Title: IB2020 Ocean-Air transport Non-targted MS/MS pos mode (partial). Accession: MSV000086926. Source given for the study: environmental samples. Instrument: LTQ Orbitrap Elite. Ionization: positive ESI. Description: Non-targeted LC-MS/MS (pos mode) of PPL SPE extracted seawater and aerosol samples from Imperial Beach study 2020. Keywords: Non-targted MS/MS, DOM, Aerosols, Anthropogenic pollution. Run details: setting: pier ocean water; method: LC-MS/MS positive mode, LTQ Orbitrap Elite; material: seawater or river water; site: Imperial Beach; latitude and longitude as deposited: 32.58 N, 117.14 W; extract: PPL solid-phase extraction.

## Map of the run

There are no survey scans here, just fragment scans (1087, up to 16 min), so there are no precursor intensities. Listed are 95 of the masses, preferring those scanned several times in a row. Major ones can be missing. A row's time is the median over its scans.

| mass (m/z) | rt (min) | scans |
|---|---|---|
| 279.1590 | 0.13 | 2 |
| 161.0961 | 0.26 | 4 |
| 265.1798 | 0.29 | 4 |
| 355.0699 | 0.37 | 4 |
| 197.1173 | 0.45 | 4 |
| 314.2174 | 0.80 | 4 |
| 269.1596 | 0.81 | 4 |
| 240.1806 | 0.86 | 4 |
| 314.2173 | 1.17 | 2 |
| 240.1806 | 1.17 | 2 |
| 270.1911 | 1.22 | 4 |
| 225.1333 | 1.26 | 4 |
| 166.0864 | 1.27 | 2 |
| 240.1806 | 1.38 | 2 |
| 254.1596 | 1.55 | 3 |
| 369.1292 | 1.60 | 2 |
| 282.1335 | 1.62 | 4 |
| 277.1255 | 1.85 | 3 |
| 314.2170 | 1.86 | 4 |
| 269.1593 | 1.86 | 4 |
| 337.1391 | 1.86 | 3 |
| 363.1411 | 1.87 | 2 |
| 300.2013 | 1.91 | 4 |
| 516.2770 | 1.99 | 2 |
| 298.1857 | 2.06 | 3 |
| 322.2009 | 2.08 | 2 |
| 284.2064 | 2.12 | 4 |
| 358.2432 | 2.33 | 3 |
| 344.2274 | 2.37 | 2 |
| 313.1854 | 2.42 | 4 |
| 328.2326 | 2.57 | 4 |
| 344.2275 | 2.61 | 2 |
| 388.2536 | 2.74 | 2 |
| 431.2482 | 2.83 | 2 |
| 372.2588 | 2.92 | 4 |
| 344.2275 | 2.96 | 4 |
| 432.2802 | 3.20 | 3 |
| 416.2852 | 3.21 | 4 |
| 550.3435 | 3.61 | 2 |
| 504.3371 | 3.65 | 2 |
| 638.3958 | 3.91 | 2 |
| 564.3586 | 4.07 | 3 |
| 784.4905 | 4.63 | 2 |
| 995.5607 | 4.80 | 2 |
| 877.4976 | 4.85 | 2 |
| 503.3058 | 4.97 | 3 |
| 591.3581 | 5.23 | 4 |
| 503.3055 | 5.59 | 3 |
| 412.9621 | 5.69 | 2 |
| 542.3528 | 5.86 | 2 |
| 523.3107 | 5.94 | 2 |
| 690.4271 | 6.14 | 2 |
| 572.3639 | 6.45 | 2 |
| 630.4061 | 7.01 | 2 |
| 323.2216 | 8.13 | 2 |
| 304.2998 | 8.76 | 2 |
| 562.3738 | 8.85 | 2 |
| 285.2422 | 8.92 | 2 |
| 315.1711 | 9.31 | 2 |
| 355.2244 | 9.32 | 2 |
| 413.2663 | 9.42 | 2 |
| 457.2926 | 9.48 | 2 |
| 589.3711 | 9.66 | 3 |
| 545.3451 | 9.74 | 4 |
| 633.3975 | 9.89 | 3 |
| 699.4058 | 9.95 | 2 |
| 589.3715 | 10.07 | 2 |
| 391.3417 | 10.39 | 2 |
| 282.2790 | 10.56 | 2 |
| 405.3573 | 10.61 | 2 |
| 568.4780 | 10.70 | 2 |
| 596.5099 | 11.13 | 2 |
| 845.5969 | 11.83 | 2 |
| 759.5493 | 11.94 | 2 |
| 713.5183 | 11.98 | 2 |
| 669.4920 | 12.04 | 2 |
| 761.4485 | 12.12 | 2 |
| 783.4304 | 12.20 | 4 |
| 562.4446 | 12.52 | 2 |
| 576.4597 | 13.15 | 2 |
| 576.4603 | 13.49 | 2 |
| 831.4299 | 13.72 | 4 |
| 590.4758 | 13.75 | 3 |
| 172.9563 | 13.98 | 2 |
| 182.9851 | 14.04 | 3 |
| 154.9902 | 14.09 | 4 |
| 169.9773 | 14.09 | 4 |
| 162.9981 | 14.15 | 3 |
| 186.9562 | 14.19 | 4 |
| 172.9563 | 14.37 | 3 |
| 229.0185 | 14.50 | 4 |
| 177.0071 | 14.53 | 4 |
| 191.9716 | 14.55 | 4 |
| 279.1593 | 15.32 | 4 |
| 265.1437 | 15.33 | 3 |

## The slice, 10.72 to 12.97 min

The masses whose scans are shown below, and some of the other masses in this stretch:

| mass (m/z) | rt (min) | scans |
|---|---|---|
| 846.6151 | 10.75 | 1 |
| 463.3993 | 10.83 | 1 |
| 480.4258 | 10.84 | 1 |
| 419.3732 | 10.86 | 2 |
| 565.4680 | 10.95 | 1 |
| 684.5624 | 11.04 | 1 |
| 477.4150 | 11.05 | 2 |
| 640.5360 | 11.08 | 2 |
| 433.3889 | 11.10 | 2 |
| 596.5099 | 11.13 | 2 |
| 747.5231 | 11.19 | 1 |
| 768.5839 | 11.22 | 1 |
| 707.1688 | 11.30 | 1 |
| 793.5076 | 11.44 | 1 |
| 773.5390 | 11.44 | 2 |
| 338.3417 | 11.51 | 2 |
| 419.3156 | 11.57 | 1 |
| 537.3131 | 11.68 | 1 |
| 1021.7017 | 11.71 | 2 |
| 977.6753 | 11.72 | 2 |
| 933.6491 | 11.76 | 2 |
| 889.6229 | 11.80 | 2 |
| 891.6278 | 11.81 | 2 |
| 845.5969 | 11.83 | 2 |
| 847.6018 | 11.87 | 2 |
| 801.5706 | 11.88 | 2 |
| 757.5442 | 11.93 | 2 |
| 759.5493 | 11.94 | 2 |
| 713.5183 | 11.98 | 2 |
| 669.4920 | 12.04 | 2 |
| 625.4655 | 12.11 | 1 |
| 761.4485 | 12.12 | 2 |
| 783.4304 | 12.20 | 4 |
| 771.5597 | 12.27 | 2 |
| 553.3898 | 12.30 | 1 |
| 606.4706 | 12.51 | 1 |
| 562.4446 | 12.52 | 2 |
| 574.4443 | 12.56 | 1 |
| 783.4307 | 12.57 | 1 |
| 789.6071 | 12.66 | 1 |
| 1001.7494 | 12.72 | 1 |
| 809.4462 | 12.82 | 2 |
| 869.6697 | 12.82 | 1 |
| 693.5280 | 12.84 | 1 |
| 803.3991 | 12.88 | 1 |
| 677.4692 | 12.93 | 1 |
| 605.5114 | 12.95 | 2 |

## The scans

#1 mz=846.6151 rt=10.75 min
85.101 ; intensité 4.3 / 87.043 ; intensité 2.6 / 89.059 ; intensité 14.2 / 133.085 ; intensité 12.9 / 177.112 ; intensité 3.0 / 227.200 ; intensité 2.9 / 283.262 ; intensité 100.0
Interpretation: [M+NH4]+ of C42H84O15; probably CCCCCCCCCCCCCCCC(=O)OCCOCCOCCOCCOCCOCCOCCOCCOCCOCCOCCOCCOCCO or a near isomer. Likely class: Fatty Acyls.
Peaks:
  85.101 C6H13+
  89.059 C4H9O2+
  283.262 C18H35O2+

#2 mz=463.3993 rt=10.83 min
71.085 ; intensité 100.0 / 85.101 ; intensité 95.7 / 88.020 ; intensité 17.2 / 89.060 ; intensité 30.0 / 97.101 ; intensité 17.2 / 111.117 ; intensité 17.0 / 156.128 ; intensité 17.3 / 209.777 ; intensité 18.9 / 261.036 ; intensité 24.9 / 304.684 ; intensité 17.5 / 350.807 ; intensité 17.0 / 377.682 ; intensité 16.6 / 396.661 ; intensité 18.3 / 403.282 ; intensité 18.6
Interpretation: Ion formula probably C26H55O6+. Another ion of the same compound would help confirm this.
Peaks:
  71.085 C5H11+
  85.101 C6H13+
  97.101 C7H13+
  111.117 C8H15+

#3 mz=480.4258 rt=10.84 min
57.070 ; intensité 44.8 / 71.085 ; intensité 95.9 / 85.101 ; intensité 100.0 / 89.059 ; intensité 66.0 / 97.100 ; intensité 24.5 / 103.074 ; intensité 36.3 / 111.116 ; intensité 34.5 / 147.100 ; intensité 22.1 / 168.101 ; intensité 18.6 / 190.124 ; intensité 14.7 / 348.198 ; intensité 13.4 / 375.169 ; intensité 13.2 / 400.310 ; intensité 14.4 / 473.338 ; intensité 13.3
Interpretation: Ion formula probably C26H58NO6+.
Possible structures for C26H54O6 [M+NH4]+ (probability):
  2-[2-[2-[2-(2-hexadecoxyethoxy)ethoxy]ethoxy]ethoxy]ethanol, CCCCCCCCCCCCCCCCOCCOCCOCCOCCOCCO (16%)
  not listed (84%)
Peaks:
  57.070 C4H9+
  71.085 C5H11+
  85.101 C6H13+
  97.100 C7H13+
  103.074 C5H11O2+
  111.116 C8H15+
  147.100 C7H15O3+
  168.101 C9H14NO2+

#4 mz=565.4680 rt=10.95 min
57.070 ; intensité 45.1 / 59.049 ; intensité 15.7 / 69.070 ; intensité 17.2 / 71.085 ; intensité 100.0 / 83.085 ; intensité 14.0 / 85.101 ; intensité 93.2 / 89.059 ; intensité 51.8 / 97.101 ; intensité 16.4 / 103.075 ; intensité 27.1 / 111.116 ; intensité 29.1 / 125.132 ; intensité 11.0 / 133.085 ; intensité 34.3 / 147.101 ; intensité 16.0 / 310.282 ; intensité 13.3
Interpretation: C31H65O8+; most likely C31H64O8 as [M+H]+. No structure assigned. Likely class: Organooxygen compounds.
Possible structures for C31H64O8 [M+H]+ (probability):
  CCCCCCCCCCCCCOCC(C)OCC(C)OCC(C)OCC(C)OCCOCCOCCO (22%)
  CCCCCCCCCCCCOCC(C)OCC(C)OCC(C)OCC(C)OCC(C)OCCOCCO (9%)
  CCCCCCCCCCCCCCOCC(C)OCC(C)OCC(C)OCCOCCOCCOCCO (4%)
  CCCCCCCCCCCCCCCOCC(C)OCC(C)OCCOCCOCCOCCOCCO (3%)
  not listed (62%)
Peaks:
  57.070 C4H9+
  59.049 C3H7O+
  69.070 C5H9+
  71.085 C5H11+
  83.085 C6H11+
  85.101 C6H13+
  97.101 C7H13+
  103.075 C5H11O2+
  111.116 C8H15+
  125.132 C9H17+
  147.101 C7H15O3+

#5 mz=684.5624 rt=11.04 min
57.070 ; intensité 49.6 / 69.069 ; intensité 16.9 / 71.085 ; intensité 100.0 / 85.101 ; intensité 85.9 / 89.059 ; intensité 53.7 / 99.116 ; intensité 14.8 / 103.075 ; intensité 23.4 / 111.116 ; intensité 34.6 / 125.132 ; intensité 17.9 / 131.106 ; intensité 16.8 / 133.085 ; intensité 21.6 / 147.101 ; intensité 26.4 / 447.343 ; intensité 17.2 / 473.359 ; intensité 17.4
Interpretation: C36H78NO10+; most likely C36H74O10 as [M+NH4]+. No structure assigned. Likely class: Organooxygen compounds.
Possible structures for C36H74O10 [M+NH4]+ (probability):
  CCCCCCCCCCCCCCOCC(C)OCC(C)OCC(C)OCC(C)OCCOCCOCCOCCOCCO (9%)
  CCCCCCCCCCCCOCC(C)OCC(C)OCC(C)OCC(C)OCC(C)OCC(C)OCCOCCOCCO (9%)
  CCCCCCCCCCCCCCCCCCOCCOCCOCCOCCOCCOCCOCCOCCOCCO (5%)
  not listed (77%)
Peaks:
  57.070 C4H9+
  69.069 C5H9+
  71.085 C5H11+
  85.101 C6H13+
  99.116 C7H15+
  103.075 C5H11O2+
  111.116 C8H15+
  125.132 C9H17+
  131.106 C7H15O2+
  147.101 C7H15O3+

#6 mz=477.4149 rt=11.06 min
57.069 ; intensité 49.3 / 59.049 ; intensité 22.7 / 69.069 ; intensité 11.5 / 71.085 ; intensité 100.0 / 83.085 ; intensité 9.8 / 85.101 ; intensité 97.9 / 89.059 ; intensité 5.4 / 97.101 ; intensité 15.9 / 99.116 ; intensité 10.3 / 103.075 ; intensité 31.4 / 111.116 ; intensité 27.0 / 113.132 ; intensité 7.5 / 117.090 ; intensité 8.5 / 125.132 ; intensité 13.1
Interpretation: Ion formula probably C27H57O6+.
Possible structures for C27H56O6 [M+H]+ (probability):
  CCCCCCCCCCCCCCOCC(C)OCC(C)OCC(C)OCCOCCO (6%)
  CCCCCCCCCCCCOCC(C)OCC(C)OCC(C)OCC(C)OCC(C)O (in silico) (5%)
  CCCCCCCCCCCCCOCC(C)OCC(C)OCC(C)OCC(C)OCCO (in silico) (4%)
  not listed (85%)
Peaks:
  57.069 C4H9+
  59.049 C3H7O+
  69.069 C5H9+
  71.085 C5H11+
  83.085 C6H11+
  85.101 C6H13+
  97.101 C7H13+
  99.116 C7H15+
  103.075 C5H11O2+
  111.116 C8H15+
  113.132 C8H17+
  117.090 C6H13O2+
  125.132 C9H17+

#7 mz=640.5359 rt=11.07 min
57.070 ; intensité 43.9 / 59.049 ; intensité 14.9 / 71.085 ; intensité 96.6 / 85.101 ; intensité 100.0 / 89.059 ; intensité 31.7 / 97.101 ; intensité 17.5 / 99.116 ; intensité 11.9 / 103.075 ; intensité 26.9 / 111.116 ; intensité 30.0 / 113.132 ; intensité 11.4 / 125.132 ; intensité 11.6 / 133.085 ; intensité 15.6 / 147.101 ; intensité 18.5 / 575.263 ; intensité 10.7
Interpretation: C34H74NO9+; most likely C34H70O9 as [M+NH4]+. No structure assigned. Likely class: Organooxygen compounds.
Possible structures for C34H70O9 [M+NH4]+ (probability):
  CCCCCCCCCCCCCOCC(C)OCC(C)OCC(C)OCC(C)OCC(C)OCCOCCOCCO (22%)
  CCCCCCCCCCCCOCC(C)OCC(C)OCC(C)OCC(C)OCC(C)OCC(C)OCCOCCO (6%)
  CCCCCCCCCCCCCCOCC(C)OCC(C)OCC(C)OCC(C)OCCOCCOCCOCCO (4%)
  not listed (68%)
Peaks:
  57.070 C4H9+
  59.049 C3H7O+
  71.085 C5H11+
  85.101 C6H13+
  97.101 C7H13+
  99.116 C7H15+
  103.075 C5H11O2+
  111.116 C8H15+
  113.132 C8H17+
  125.132 C9H17+
  147.101 C7H15O3+

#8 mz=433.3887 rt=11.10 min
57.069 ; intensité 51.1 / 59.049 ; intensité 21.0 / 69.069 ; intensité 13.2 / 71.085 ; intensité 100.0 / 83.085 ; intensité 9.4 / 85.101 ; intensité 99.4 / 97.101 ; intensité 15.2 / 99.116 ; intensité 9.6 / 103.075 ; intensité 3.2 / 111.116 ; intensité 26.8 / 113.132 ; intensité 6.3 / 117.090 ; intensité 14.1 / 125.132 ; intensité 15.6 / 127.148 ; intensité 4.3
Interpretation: C25H53O5+; most likely C25H52O5 as [M+H]+. No structure assigned. Likely class: Organooxygen compounds.
Possible structures for C25H52O5 [M+H]+ (probability):
  CCCCCCCCCCCCCOCC(C)OCC(C)OCC(C)OCC(C)O (in silico) (16%)
  not listed (84%)
Peaks:
  57.069 C4H9+
  59.049 C3H7O+
  69.069 C5H9+
  71.085 C5H11+
  83.085 C6H11+
  85.101 C6H13+
  97.101 C7H13+
  99.116 C7H15+
  111.116 C8H15+
  113.132 C8H17+
  117.090 C6H13O2+
  125.132 C9H17+
  127.148 C9H19+

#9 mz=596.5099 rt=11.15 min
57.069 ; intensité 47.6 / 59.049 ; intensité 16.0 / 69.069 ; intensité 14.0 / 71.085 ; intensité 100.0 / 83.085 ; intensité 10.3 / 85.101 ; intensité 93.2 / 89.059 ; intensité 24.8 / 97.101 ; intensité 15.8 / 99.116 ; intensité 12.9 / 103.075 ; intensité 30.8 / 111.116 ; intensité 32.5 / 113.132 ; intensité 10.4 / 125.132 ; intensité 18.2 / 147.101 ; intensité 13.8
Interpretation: [M+NH4]+ of C32H66O8; a weak lead is CCCCCCCCCCCCCOCC(C)OCC(C)OCC(C)OCC(C)OCC(C)OCCOCCO or something close to it. Likely class: Organooxygen compounds.
Possible structures for C32H66O8 [M+NH4]+ (probability):
  CCCCCCCCCCCCCOCC(C)OCC(C)OCC(C)OCC(C)OCC(C)OCCOCCO (25%)
  CCCCCCCCCCCCCCOCC(C)OCC(C)OCC(C)OCC(C)OCCOCCOCCO (3%)
  not listed (72%)
Peaks:
  57.069 C4H9+
  59.049 C3H7O+
  69.069 C5H9+
  71.085 C5H11+
  83.085 C6H11+
  85.101 C6H13+
  97.101 C7H13+
  99.116 C7H15+
  103.075 C5H11O2+
  111.116 C8H15+
  113.132 C8H17+
  125.132 C9H17+
  147.101 C7H15O3+

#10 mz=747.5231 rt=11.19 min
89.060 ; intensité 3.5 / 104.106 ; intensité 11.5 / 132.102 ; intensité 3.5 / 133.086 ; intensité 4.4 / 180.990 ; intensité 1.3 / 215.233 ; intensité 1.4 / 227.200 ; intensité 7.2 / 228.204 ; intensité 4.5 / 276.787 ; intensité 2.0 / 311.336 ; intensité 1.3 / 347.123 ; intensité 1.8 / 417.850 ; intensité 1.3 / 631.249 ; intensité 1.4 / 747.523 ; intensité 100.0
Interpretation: Ion formula C38H76NaO12+; adduct and structure open. Another ion of the same compound would help confirm this.

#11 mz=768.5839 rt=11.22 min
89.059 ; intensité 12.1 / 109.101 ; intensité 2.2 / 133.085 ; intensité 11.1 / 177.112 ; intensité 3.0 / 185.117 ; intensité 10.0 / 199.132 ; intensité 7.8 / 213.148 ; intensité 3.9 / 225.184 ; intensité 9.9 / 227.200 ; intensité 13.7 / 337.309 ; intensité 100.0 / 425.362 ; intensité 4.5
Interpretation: Fragments with one fitting formula: 89.059 C4H9O2+. No formula scored well. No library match.

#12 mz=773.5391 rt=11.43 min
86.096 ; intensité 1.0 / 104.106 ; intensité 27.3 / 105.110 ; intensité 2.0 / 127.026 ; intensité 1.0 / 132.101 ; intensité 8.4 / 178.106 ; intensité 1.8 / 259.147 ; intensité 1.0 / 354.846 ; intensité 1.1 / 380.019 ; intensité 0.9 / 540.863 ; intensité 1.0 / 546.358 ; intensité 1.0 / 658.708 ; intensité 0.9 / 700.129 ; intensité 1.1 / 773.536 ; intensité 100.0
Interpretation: Ion formula C40H78NaO12+; adduct and structure open. Another ion of the same compound would help confirm this.

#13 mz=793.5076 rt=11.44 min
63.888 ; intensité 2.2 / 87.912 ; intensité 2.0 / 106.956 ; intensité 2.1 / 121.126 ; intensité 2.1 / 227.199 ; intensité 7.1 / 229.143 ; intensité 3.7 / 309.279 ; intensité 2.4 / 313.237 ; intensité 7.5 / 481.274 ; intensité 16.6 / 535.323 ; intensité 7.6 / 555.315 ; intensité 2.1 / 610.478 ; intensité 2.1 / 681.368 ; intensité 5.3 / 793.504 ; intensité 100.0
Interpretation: C42H74NaO12+; most likely C42H74O12 as [M+Na]+. No structure assigned. A better scan would help confirm this.
Peaks:
  227.199 C14H27O2+
  229.143 C12H21O4+
  313.237 C18H33O4+
  481.274 C24H42NaO8+
  555.315 C29H47O10+
  610.478 C36H66O7+•
  793.504 precursor

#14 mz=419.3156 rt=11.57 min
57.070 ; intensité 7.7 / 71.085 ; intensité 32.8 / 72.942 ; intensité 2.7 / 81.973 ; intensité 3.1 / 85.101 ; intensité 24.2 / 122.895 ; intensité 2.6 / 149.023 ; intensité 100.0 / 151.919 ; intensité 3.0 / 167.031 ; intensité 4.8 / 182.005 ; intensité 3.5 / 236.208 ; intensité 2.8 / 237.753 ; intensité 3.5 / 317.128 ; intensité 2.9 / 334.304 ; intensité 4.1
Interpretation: Candidate ion formulas, none certain: C26H43O4+ 0.75. The first would be C26H42O4 as [M+H]+. Under C26H43O4+: assigned product ions: 149.023 C8H5O3+, 85.101 C6H13+, 71.085 C5H11+, 57.070 C4H9+. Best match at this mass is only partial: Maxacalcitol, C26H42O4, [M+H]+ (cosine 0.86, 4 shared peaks).

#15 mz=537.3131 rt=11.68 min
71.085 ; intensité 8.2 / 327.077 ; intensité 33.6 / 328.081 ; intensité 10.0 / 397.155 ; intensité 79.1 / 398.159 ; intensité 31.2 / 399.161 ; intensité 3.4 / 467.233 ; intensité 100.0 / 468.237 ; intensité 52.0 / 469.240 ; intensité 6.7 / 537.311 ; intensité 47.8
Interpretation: [M+H]+ of C33H45O4P; a weak lead is tris[4-(2-methylbutan-2-yl)phenyl] phosphate, CCC(C)(C)c1ccc(OP(=O)(Oc2ccc(C(C)(C)CC)cc2)Oc2ccc(C(C)(C)CC)cc2)cc1 or something close to it.
Possible structures for C33H45O4P [M+H]+ (probability):
  tris[4-(2-methylbutan-2-yl)phenyl] phosphate, CCC(C)(C)c1ccc(OP(=O)(Oc2ccc(C(C)(C)CC)cc2)Oc2ccc(C(C)(C)CC)cc2)cc1 (42%)
  tris[2-(2-methylbutan-2-yl)phenyl] phosphate, CCC(C)(C)c1ccccc1OP(=O)(Oc1ccccc1C(C)(C)CC)Oc1ccccc1C(C)(C)CC (10%)
  not listed (48%)
Peaks:
  71.085 C5H11+
  327.077 C18H16O4P+
  397.155 C23H26O4P+ (C10H20 lost)
  467.233 C28H36O4P+ (C5H10 lost)
  537.311 precursor

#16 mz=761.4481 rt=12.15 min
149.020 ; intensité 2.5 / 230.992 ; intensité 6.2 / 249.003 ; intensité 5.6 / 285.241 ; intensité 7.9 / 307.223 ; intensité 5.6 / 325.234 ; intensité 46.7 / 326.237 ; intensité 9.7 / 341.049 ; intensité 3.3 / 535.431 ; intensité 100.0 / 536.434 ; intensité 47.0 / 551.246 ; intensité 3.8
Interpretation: A weak lead: SQDG 28:0, C37H70O12S, [M+Na]+.
Peaks:
  230.992 C6H8NaO6S+
  285.241 C17H33O3+
  307.223 C17H32NaO3+
  325.234 C17H34NaO4+
  535.431 C31H60NaO5+

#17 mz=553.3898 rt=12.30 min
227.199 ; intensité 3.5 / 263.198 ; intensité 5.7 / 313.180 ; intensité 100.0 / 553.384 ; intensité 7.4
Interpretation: Ion formula probably C30H58NaO5S+. A better scan would help confirm this.
Possible structures for C30H58O5S [M+Na]+ (probability):
  Didodecyl 3,3'-sulphinylbispropionate, CCCCCCCCCCCCOC(=O)CC[S+]([O-])CCC(=O)OCCCCCCCCCCCC (24%)
  not listed (76%)
Peaks:
  263.198 C15H28NaO2+
  313.180 C15H30NaO3S+
  553.384 precursor

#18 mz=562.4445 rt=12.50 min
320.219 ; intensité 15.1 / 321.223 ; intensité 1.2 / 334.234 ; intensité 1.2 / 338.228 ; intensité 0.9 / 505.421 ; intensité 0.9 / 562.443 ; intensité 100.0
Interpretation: C32H61NNaO5+; most likely C32H61NO5 as [M+Na]+. No structure assigned. Likely class: Carboxylic acids and derivatives.
Peaks:
  320.219 C17H31NNaO3+
  334.234 C18H33NNaO3+
  338.228 C17H33NNaO4+
  562.443 precursor

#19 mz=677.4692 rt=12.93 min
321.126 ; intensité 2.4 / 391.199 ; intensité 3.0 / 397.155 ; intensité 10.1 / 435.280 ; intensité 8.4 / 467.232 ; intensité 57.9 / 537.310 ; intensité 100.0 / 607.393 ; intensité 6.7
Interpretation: Ion formula probably C43H66O4P+.
Possible structures for C43H65O4P [M+H]+ (probability):
  CCC(C)(C)c1ccc(OP(=O)(Oc2ccc(C(C)(C)CC)cc2C(C)(C)CC)Oc2ccc(C(C)(C)CC)cc2C(C)(C)CC)cc1 (in silico) (17%)
  not listed (83%)
Peaks:
  397.155 C23H26O4P+
  467.232 C28H36O4P+
  537.310 C33H46O4P+ (C10H20 lost)

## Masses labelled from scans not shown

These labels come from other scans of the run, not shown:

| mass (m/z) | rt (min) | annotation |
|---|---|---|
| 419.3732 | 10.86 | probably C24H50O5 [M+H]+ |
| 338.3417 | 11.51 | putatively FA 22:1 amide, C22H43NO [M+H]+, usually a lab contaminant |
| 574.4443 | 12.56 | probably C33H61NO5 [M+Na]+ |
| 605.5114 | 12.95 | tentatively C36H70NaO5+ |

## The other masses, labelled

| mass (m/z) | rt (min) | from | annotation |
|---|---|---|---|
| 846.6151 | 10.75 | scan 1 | likely CCCCCCCCCCCCCCCC(=O)OCCOCCOCCOCCOCCOCCOCCOCCOCCOCCOCCOCCOCCO or an isomer, C42H84O15 [M+NH4]+, usually a lab contaminant |
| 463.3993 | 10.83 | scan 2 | tentatively C26H55O6+ |
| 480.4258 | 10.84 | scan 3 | tentatively C26H58NO6+ |
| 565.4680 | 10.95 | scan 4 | probably C31H64O8 [M+H]+ |
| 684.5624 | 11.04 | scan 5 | probably C36H74O10 [M+NH4]+ |
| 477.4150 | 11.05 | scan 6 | tentatively C27H57O6+ |
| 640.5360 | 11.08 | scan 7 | probably C34H70O9 [M+NH4]+ |
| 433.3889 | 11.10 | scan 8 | probably C25H52O5 [M+H]+ |
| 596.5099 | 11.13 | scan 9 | tentatively CCCCCCCCCCCCCOCC(C)OCC(C)OCC(C)OCC(C)OCC(C)OCCOCCO or an isomer, C32H66O8 [M+NH4]+, usually a lab contaminant |
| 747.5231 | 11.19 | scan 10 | probably C38H76NaO12+ |
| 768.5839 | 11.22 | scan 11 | no label |
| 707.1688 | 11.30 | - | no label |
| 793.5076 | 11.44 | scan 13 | probably C42H74O12 [M+Na]+ |
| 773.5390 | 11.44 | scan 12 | probably C40H78NaO12+ |
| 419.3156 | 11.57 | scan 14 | no label |
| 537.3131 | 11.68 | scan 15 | tentatively tris[4-(2-methylbutan-2-yl)phenyl] phosphate or an isomer, C33H45O4P [M+H]+, usually a lab contaminant |
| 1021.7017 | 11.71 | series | likely an ethoxylated polymer, in a series with steps of C2H4O |
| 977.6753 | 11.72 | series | likely an ethoxylated polymer, in a series with steps of C2H4O |
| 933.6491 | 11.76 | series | likely an ethoxylated polymer, in a series with steps of C2H4O |
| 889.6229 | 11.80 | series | likely an ethoxylated polymer, in a series with steps of C2H4O |
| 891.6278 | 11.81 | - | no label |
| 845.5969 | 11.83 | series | likely an ethoxylated polymer, in a series with steps of C2H4O |
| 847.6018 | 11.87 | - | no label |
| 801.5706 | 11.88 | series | likely an ethoxylated polymer, in a series with steps of C2H4O |
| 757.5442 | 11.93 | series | likely an ethoxylated polymer, in a series with steps of C2H4O |
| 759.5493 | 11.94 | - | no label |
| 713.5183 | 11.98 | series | likely an ethoxylated polymer, in a series with steps of C2H4O |
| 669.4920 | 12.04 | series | likely an ethoxylated polymer, in a series with steps of C2H4O |
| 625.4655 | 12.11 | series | likely an ethoxylated polymer, in a series with steps of C2H4O |
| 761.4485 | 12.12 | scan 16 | tentatively SQDG 28:0, C37H70O12S [M+Na]+ |
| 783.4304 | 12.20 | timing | probably [M+2Na-H]+ of the molecule that gives 761.4485 (tentatively SQDG 28:0) |
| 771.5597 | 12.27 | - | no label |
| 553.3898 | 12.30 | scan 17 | tentatively C30H58NaO5S+ |
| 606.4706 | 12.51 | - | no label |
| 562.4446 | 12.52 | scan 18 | probably C32H61NO5 [M+Na]+ |
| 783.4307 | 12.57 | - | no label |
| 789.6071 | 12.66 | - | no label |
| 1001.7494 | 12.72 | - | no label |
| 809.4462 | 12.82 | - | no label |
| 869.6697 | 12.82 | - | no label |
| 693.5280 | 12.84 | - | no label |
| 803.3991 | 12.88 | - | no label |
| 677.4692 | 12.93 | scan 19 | tentatively C43H66O4P+ |

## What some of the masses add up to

- At 12.12 min, 2 masses probably come from one molecule, tentatively SQDG 28:0 (C37H70O12S): 761.4485 [M+Na]+ and 783.4304 [M+2Na-H]+.